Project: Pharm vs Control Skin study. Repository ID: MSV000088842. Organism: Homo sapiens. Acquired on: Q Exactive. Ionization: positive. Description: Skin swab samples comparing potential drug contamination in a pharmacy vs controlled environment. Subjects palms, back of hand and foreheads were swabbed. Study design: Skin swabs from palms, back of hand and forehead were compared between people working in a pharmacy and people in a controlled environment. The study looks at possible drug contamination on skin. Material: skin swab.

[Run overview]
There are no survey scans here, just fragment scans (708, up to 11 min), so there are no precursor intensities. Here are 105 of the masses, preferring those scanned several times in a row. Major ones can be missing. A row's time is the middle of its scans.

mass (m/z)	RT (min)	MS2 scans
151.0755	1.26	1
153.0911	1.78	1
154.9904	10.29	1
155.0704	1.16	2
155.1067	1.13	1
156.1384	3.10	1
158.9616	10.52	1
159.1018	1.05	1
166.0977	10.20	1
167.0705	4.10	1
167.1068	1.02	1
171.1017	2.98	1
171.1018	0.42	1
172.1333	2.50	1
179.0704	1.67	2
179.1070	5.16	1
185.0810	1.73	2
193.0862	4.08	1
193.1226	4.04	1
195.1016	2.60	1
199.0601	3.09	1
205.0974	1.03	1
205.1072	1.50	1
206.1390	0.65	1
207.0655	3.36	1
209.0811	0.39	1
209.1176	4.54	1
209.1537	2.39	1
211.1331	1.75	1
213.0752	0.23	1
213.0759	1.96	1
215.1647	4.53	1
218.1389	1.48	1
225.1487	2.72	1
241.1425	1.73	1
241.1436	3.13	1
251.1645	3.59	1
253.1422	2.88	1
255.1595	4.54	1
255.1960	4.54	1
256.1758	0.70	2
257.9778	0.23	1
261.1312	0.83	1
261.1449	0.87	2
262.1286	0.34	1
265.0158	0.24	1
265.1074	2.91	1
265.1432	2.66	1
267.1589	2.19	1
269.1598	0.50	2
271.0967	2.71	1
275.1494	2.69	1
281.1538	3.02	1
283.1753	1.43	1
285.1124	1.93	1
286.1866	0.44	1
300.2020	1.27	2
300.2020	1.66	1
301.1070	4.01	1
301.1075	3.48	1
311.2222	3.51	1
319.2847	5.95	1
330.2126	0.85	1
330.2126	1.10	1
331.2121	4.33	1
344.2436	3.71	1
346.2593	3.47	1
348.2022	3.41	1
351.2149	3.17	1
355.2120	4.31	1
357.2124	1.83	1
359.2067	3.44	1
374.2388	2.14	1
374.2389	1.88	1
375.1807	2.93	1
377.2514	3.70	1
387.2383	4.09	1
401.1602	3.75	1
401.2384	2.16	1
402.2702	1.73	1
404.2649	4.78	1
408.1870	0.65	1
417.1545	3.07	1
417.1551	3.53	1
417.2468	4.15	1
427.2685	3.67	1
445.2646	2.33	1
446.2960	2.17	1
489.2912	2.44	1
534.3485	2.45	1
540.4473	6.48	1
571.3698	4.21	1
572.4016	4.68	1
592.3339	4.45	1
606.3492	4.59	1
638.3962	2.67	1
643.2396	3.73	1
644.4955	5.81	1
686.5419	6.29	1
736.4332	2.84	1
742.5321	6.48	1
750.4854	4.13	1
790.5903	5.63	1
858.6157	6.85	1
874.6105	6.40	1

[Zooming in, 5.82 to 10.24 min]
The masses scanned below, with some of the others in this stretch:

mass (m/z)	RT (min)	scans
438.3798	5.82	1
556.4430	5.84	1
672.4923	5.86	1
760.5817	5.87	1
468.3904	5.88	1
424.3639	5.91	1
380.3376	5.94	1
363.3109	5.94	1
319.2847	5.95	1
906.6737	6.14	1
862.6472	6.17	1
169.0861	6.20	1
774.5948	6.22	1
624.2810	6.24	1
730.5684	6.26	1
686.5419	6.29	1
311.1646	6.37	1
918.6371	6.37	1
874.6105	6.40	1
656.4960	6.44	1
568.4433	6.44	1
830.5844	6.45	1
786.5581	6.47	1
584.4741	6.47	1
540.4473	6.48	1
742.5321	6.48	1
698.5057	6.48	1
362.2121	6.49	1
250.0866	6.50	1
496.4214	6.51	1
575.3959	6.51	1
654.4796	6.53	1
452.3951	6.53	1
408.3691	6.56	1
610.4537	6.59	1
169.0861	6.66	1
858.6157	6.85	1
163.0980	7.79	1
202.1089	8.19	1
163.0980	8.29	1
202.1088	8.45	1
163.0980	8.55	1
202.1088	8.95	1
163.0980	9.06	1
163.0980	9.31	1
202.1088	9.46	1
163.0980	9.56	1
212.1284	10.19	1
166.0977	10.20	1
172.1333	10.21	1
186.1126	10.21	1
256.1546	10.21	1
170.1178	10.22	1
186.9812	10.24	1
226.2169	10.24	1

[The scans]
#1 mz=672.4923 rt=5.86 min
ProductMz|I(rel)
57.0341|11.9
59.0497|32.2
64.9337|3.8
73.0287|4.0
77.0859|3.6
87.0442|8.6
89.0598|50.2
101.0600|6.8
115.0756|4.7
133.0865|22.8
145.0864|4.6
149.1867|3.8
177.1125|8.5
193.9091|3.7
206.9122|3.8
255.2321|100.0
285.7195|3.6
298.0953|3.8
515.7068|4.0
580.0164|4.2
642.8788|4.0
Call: Ion C33H70NO12+, likely [M+NH4]+ of C33H66O12; structure open. Confidence 0.91.
Structure candidates for C33H66O12 [M+NH4]+, most likely first: CCCCCCCCCCCCCC(=O)OCCOCCOCCOCCOCC(O)COCCOCCOCCOCCO (in silico) (0.08) | CCCCCCCCCCCCCC(=O)OCCOCCOCCOCCOCCOCC(O)COCCOCCOCCO (in silico) (0.04) | not listed (0.88)
Fragment ions: 255.2321 C16H31O2+ | 177.1125 C8H17O4+ | 145.0864 C7H13O3+ | 133.0865 C6H13O3+ | 115.0756 C6H11O2+ | 101.0600 C5H9O2+ | 89.0598 C4H9O2+ | 87.0442 C4H7O2+ | 73.0287 C3H5O2+ | 59.0497 C3H7O+ | 57.0341 C3H5O+

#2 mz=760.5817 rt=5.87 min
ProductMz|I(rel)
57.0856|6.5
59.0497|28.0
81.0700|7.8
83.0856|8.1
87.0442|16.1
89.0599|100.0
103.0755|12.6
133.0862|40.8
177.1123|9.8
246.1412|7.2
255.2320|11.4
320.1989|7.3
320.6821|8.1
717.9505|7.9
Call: Small ions: 133.0862 C6H13O3+, 103.0755 C5H11O2+, 89.0599 C4H9O2+, 87.0442 C4H7O2+, 83.0856 C6H11+, 81.0700 C6H9+, 59.0497 C3H7O+.

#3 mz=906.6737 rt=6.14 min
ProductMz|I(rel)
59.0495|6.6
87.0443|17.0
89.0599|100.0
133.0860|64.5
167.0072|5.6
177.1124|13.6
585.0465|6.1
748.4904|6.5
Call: Ion C45H96NO16+, likely [M+NH4]+ of C45H92O16; structure open. Confidence 0.89.
Structure candidates for C45H92O16 [M+NH4]+, most likely first: CCCCCCCCCCCCCCCOCCOCCOCCOCCOCCOCCOCCOCCOCCOCCOCCOCCOCCOCCOCCO (0.22) | not listed (0.78)
Fragment ions: 177.1124 C8H17O4+ | 133.0860 C6H13O3+ | 89.0599 C4H9O2+ | 87.0443 C4H7O2+ | 59.0495 C3H7O+

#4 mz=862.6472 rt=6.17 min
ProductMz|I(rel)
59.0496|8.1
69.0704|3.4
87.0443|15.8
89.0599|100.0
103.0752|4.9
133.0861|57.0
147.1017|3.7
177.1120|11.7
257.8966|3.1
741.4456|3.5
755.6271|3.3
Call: Ion C43H92NO15+, likely [M+NH4]+ of C43H88O15; structure open. Confidence 0.90. Likely class: Organooxygen compounds.
Fragment ions: 177.1120 C8H17O4+ | 133.0861 C6H13O3+ | 103.0752 C5H11O2+ | 89.0599 C4H9O2+ | 87.0443 C4H7O2+ | 59.0496 C3H7O+

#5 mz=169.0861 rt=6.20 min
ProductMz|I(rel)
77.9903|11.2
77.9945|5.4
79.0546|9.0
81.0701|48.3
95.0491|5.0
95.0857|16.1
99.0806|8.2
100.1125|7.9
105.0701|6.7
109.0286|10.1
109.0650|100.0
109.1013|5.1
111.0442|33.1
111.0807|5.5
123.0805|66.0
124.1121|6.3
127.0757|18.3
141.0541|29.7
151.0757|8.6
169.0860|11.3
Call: Ion C9H13O3+, likely [M+H]+ of C9H12O3; structure open. Confidence 0.79.
Structure candidates for C9H12O3 [M+H]+, most likely first: 3-methyl-2-(3-oxobutyl)-2H-furan-5-one, CC(=O)CCC1OC(=O)C=C1C (0.24) | CC(=O)CCC1=C(C)COC1=O (in silico) (0.08) | 3,5-dimethyl-5-(2-oxopropyl)furan-2-one, CC(=O)CC1(C)C=C(C)C(=O)O1 (0.05) | 2-(3-oxobutyl)cyclopentane-1,3-dione, CC(=O)CCC1C(=O)CCC1=O (0.03) | not listed (0.60)
Fragment ions: 169.0860 precursor | 151.0757 C9H11O2+ loss of H2O | 141.0541 C7H9O3+ loss of C2H4 | 127.0757 C7H11O2+ loss of C2H2O | 123.0805 C8H11O+ loss of CH2O2 | 111.0807 C7H11O+ loss of C2H2O2 | 111.0442 C6H7O2+ loss of C3H6O | 109.0650 C7H9O+ loss of C2H4O2 | 109.0286 C6H5O2+ loss of C3H8O | 105.0701 C8H9+ loss of CH2O2 + H2O | 99.0806 C6H11O+ loss of C3H2O2 | 95.0857 C7H11+ loss of C2H2O3 | 95.0491 C6H7O+ loss of C3H6O2 | 81.0701 C6H9+ loss of C3H4O3 | 79.0546 C6H7+ loss of C3H6O3

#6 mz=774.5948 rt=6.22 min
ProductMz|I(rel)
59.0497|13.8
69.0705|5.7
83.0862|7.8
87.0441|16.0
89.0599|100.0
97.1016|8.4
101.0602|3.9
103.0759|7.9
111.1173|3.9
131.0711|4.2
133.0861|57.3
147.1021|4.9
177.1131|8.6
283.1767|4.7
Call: Ion C39H84NO13+, likely [M+NH4]+ of C39H80O13; structure open. Confidence 0.93. Likely class: Organooxygen compounds.
Structure candidates for C39H80O13 [M+NH4]+, most likely first: CCCCCCCCCCCCCCCOCCOCCOCCOCCOCCOCCOCCOCCOCCOCCOCCOCCO (0.49) | not listed (0.51)
Fragment ions: 177.1131 C8H17O4+ | 147.1021 C7H15O3+ | 133.0861 C6H13O3+ | 131.0711 C6H11O3+ | 103.0759 C5H11O2+ | 97.1016 C7H13+ | 89.0599 C4H9O2+ | 87.0441 C4H7O2+ | 83.0862 C6H11+ | 69.0705 C5H9+ | 59.0497 C3H7O+

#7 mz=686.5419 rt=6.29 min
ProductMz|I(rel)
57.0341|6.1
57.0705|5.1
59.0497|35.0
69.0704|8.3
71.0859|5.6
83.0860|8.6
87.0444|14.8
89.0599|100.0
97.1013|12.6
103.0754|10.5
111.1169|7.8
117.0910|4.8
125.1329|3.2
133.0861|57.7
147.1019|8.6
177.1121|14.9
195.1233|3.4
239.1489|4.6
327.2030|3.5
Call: Ion C35H76NO11+, likely [M+NH4]+ of C35H72O11; structure open. Confidence 0.96.
Fragment ions: 239.1489 C10H23O6+ | 177.1121 C8H17O4+ | 147.1019 C7H15O3+ | 133.0861 C6H13O3+ | 117.0910 C6H13O2+ | 111.1169 C8H15+ | 103.0754 C5H11O2+ | 97.1013 C7H13+ | 89.0599 C4H9O2+ | 87.0444 C4H7O2+ | 83.0860 C6H11+ | 71.0859 C5H11+ | 69.0704 C5H9+ | 59.0497 C3H7O+ | 57.0705 C4H9+ | 57.0341 C3H5O+

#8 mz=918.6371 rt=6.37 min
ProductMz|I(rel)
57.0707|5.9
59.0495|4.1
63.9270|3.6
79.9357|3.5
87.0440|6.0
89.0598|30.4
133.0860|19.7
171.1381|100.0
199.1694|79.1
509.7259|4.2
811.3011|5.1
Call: Small ions: 171.1381 C10H19O2+, 133.0860 C6H13O3+, 89.0598 C4H9O2+, 87.0440 C4H7O2+.

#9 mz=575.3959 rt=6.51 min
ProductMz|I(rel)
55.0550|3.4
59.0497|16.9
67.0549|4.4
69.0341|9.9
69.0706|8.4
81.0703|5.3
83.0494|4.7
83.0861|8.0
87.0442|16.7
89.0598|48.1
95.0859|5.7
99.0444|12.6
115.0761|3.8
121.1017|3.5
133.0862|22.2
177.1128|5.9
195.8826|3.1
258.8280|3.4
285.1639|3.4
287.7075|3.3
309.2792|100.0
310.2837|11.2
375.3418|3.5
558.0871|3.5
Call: Ion formula probably C34H55O7+. This spectrum alone may not be enough to confirm it. Confidence 0.53.
Fragment ions: 309.2792 C20H37O2+ | 99.0444 C5H7O2+ | 95.0859 C7H11+ | 87.0442 C4H7O2+ | 83.0861 C6H11+ | 83.0494 C5H7O+ | 81.0703 C6H9+ | 69.0706 C5H9+ | 69.0341 C4H5O+ | 67.0549 C5H7+ | 59.0497 C3H7O+

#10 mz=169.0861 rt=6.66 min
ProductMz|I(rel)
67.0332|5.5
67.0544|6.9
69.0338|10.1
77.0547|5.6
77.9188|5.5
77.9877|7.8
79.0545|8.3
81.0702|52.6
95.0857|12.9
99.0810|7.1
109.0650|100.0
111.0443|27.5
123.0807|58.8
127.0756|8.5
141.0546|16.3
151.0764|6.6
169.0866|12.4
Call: Ion C9H13O3+, likely [M+H]+ of C9H12O3; structure open. Confidence 0.78.
Structure candidates for C9H12O3 [M+H]+, most likely first: 3-methyl-2-(3-oxobutyl)-2H-furan-5-one, CC(=O)CCC1OC(=O)C=C1C (0.24) | CC(=O)CCC1=C(C)COC1=O (in silico) (0.08) | 3,5-dimethyl-5-(2-oxopropyl)furan-2-one, CC(=O)CC1(C)C=C(C)C(=O)O1 (0.05) | 2-(3-oxobutyl)cyclopentane-1,3-dione, CC(=O)CCC1C(=O)CCC1=O (0.03) | not listed (0.60)
Fragment ions: 169.0866 precursor | 151.0764 C9H11O2+ loss of H2O | 141.0546 C7H9O3+ loss of C2H4 | 127.0756 C7H11O2+ loss of C2H2O | 123.0807 C8H11O+ loss of CH2O2 | 111.0443 C6H7O2+ loss of C3H6O | 109.0650 C7H9O+ loss of C2H4O2 | 99.0810 C6H11O+ loss of C3H2O2 | 95.0857 C7H11+ loss of C2H2O3 | 81.0702 C6H9+ loss of C3H4O3 | 79.0545 C6H7+ loss of C3H6O3 | 69.0338 C4H5O+ | 67.0544 C5H7+

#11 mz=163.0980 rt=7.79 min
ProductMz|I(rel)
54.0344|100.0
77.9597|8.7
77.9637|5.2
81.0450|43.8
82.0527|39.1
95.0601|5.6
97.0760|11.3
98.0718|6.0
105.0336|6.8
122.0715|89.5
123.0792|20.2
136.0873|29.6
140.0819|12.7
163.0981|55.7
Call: Ion formula C8H11N4+; adduct and structure open. Confidence 1.00.
Fragment ions: 163.0981 precursor | 136.0873 C7H10N3+ loss of HCN | 123.0792 C6H9N3+• | 122.0715 C6H8N3+ loss of C2H3N | 98.0718 C4H8N3+ loss of C4H3N | 97.0760 C5H9N2+ loss of C3H2N2 | 95.0601 C5H7N2+ loss of C3H4N2 | 81.0450 C4H5N2+ loss of C4H6N2 | 54.0344 C3H4N+

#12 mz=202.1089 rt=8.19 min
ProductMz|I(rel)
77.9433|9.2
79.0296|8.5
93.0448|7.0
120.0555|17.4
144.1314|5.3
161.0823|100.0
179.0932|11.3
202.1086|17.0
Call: Ion formula C10H12N5+; adduct and structure open. Confidence 0.99.
Fragment ions: 202.1086 precursor | 161.0823 C8H9N4+ loss of C2H3N | 120.0555 C6H6N3+ loss of C4H6N2 | 93.0448 C5H5N2+ | 79.0296 C4H3N2+

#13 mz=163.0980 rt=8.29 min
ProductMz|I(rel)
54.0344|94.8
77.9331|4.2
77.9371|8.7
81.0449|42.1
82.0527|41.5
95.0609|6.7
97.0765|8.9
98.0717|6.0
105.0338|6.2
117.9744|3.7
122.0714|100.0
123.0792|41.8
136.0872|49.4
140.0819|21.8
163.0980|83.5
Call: Ion formula C8H11N4+; adduct and structure open. Confidence 1.00.
Fragment ions: 163.0980 precursor | 136.0872 C7H10N3+ loss of HCN | 123.0792 C6H9N3+• | 122.0714 C6H8N3+ loss of C2H3N | 98.0717 C4H8N3+ loss of C4H3N | 97.0765 C5H9N2+ loss of C3H2N2 | 95.0609 C5H7N2+ loss of C3H4N2 | 81.0449 C4H5N2+ loss of C4H6N2 | 54.0344 C3H4N+

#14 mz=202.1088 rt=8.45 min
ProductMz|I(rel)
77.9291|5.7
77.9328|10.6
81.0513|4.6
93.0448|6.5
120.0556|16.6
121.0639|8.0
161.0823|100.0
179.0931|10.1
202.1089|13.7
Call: Ion formula C10H12N5+; adduct and structure open. Confidence 1.00.
Fragment ions: 202.1089 precursor | 161.0823 C8H9N4+ loss of C2H3N | 120.0556 C6H6N3+ loss of C4H6N2 | 93.0448 C5H5N2+

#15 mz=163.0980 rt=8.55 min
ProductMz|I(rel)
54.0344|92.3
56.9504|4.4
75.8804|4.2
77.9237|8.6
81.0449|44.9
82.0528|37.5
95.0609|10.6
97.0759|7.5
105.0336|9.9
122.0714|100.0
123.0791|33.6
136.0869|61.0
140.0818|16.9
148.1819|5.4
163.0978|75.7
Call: Ion formula C8H11N4+; adduct and structure open. Confidence 1.00.
Fragment ions: 163.0978 precursor | 136.0869 C7H10N3+ loss of HCN | 123.0791 C6H9N3+• | 122.0714 C6H8N3+ loss of C2H3N | 97.0759 C5H9N2+ loss of C3H2N2 | 95.0609 C5H7N2+ loss of C3H4N2 | 81.0449 C4H5N2+ loss of C4H6N2 | 54.0344 C3H4N+

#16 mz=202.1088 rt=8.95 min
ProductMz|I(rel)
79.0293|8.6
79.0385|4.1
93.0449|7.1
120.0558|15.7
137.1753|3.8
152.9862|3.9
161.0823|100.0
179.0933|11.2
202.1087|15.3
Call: Ion formula C10H12N5+; adduct and structure open. Confidence 1.00.
Fragment ions: 202.1087 precursor | 161.0823 C8H9N4+ loss of C2H3N | 120.0558 C6H6N3+ loss of C4H6N2 | 93.0449 C5H5N2+ | 79.0293 C4H3N2+

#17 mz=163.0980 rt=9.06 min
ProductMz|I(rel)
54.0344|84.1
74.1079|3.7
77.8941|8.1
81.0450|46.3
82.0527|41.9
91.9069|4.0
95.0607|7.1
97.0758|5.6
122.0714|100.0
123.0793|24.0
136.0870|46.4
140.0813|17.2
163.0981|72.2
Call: Ion formula C8H11N4+; adduct and structure open. Confidence 1.00.
Fragment ions: 163.0981 precursor | 136.0870 C7H10N3+ loss of HCN | 123.0793 C6H9N3+• | 122.0714 C6H8N3+ loss of C2H3N | 97.0758 C5H9N2+ loss of C3H2N2 | 95.0607 C5H7N2+ loss of C3H4N2 | 81.0450 C4H5N2+ loss of C4H6N2 | 54.0344 C3H4N+

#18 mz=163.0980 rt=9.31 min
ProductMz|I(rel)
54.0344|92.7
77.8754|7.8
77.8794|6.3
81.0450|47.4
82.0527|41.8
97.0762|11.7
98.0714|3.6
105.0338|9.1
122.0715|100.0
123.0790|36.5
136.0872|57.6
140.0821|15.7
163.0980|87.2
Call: Ion formula C8H11N4+; adduct and structure open. Confidence 1.00.
Fragment ions: 163.0980 precursor | 136.0872 C7H10N3+ loss of HCN | 123.0790 C6H9N3+• | 122.0715 C6H8N3+ loss of C2H3N | 97.0762 C5H9N2+ loss of C3H2N2 | 81.0450 C4H5N2+ loss of C4H6N2 | 54.0344 C3H4N+

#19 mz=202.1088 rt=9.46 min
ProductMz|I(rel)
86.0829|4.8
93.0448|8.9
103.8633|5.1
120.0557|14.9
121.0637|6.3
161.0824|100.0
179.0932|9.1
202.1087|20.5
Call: Ion formula C10H12N5+; adduct and structure open. Confidence 1.00.
Fragment ions: 202.1087 precursor | 161.0824 C8H9N4+ loss of C2H3N | 120.0557 C6H6N3+ loss of C4H6N2 | 93.0448 C5H5N2+

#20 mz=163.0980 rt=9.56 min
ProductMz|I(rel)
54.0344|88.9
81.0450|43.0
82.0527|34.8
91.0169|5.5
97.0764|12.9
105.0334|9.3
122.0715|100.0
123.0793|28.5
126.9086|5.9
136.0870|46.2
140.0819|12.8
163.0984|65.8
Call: Ion formula C8H11N4+; adduct and structure open. Confidence 1.00.
Fragment ions: 163.0984 precursor | 136.0870 C7H10N3+ loss of HCN | 123.0793 C6H9N3+• | 122.0715 C6H8N3+ loss of C2H3N | 97.0764 C5H9N2+ loss of C3H2N2 | 81.0450 C4H5N2+ loss of C4H6N2 | 54.0344 C3H4N+

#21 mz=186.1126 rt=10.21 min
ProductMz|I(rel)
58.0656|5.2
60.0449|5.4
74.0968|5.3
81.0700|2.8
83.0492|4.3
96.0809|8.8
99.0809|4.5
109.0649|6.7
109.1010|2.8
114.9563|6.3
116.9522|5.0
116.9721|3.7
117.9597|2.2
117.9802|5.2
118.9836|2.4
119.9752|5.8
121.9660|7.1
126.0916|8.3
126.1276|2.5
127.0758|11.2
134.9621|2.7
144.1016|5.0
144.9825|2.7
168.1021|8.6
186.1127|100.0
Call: Ion formula C9H16NO3+; adduct and structure open. Confidence 0.98.
Fragment ions: 186.1127 precursor | 168.1021 C9H14NO2+ loss of H2O | 144.1016 C7H14NO2+ loss of C2H2O | 127.0758 C7H11O2+ loss of C2H5NO | 126.0916 C7H12NO+ loss of C2H4O2 | 109.1010 C8H13+ loss of CH3NO3 | 109.0649 C7H9O+ loss of C2H7NO2 | 99.0809 C6H11O+ loss of C3H5NO2 | 96.0809 C6H10N+ loss of C3H6O3 | 83.0492 C5H7O+ | 81.0700 C6H9+ | 74.0968 C4H12N+ | 60.0449 C2H6NO+ | 58.0656 C3H8N+

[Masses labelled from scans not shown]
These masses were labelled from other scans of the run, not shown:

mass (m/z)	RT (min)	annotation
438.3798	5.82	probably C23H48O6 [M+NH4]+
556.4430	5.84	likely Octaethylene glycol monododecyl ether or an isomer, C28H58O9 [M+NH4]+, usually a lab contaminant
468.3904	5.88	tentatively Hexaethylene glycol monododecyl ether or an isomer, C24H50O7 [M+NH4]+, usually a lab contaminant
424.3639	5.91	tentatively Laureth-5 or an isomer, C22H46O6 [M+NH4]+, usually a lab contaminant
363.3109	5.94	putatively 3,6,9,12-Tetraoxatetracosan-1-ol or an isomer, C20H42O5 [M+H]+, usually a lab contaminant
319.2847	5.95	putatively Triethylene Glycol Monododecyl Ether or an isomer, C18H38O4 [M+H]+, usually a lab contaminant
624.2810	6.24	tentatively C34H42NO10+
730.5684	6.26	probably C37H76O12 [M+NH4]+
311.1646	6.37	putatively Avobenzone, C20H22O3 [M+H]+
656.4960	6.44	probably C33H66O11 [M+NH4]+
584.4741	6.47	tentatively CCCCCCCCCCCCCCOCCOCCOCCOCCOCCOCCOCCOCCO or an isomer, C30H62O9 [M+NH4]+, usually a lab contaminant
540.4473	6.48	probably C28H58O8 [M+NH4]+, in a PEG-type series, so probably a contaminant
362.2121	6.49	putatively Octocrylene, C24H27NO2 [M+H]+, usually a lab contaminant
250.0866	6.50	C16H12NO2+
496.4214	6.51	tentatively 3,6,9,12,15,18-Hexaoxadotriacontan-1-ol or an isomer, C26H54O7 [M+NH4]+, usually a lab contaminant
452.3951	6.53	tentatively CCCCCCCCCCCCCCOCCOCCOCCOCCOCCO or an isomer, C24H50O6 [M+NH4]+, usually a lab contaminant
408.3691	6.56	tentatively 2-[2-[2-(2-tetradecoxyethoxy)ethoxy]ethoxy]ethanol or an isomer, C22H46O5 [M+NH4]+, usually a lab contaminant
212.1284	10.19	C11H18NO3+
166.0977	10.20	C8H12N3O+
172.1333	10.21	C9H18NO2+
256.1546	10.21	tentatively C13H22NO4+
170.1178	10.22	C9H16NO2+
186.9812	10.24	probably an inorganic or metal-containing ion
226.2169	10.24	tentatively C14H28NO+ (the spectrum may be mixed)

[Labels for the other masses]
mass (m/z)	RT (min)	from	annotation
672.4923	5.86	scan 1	probably C33H66O12 [M+NH4]+
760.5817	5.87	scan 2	unassigned
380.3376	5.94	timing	probably [M+NH4]+ of the molecule that gives 363.3109 (putatively 3,6,9,12-Tetraoxatetracosan-1-ol or an isomer), usually a lab contaminant
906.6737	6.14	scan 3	probably C45H92O16 [M+NH4]+
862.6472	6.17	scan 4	probably C43H88O15 [M+NH4]+
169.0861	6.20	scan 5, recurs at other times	probably C9H12O3 [M+H]+ (perhaps background, or a peak's tail)
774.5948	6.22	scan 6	probably C39H80O13 [M+NH4]+
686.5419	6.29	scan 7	probably C35H72O11 [M+NH4]+
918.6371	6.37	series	probably a PEG-type polymer or detergent, one of a series 44.026 Da apart in neutral mass
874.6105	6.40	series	probably a PEG-type polymer or detergent, one of a series 44.026 Da apart in neutral mass
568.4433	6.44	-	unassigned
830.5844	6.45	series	probably a PEG-type polymer or detergent, one of a series 44.026 Da apart in neutral mass
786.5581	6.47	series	probably a PEG-type polymer or detergent, one of a series 44.026 Da apart in neutral mass
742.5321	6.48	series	probably a PEG-type polymer or detergent, one of a series 44.026 Da apart in neutral mass
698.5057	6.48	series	probably a PEG-type polymer or detergent, one of a series 44.026 Da apart in neutral mass
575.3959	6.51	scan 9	tentatively C34H55O7+
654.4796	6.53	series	probably a PEG-type polymer or detergent, one of a series 44.026 Da apart in neutral mass
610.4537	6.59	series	probably a PEG-type polymer or detergent, one of a series 44.026 Da apart in neutral mass
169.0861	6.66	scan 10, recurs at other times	probably C9H12O3 [M+H]+ (perhaps background, or a peak's tail)
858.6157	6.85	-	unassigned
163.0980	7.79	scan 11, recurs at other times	C8H11N4+ (perhaps background, or a peak's tail)
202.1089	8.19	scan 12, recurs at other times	C10H12N5+ (perhaps background, or a peak's tail)
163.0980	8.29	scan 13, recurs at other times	C8H11N4+ (perhaps background, or a peak's tail)
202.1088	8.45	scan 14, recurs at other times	C10H12N5+ (perhaps background, or a peak's tail)
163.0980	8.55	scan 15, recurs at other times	C8H11N4+ (perhaps background, or a peak's tail)
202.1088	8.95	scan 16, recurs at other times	C10H12N5+ (perhaps background, or a peak's tail)
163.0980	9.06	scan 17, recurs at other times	C8H11N4+ (perhaps background, or a peak's tail)
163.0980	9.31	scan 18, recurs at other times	C8H11N4+ (perhaps background, or a peak's tail)
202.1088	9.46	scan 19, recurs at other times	C10H12N5+ (perhaps background, or a peak's tail)
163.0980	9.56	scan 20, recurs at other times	C8H11N4+ (perhaps background, or a peak's tail)
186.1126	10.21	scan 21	C9H16NO3+

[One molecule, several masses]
- At 5.94 min, 2 masses probably come from one molecule, putatively 3,6,9,12-Tetraoxatetracosan-1-ol or an isomer (C20H42O5), usually a lab contaminant: 363.3109 [M+H]+ and 380.3376 [M+NH4]+.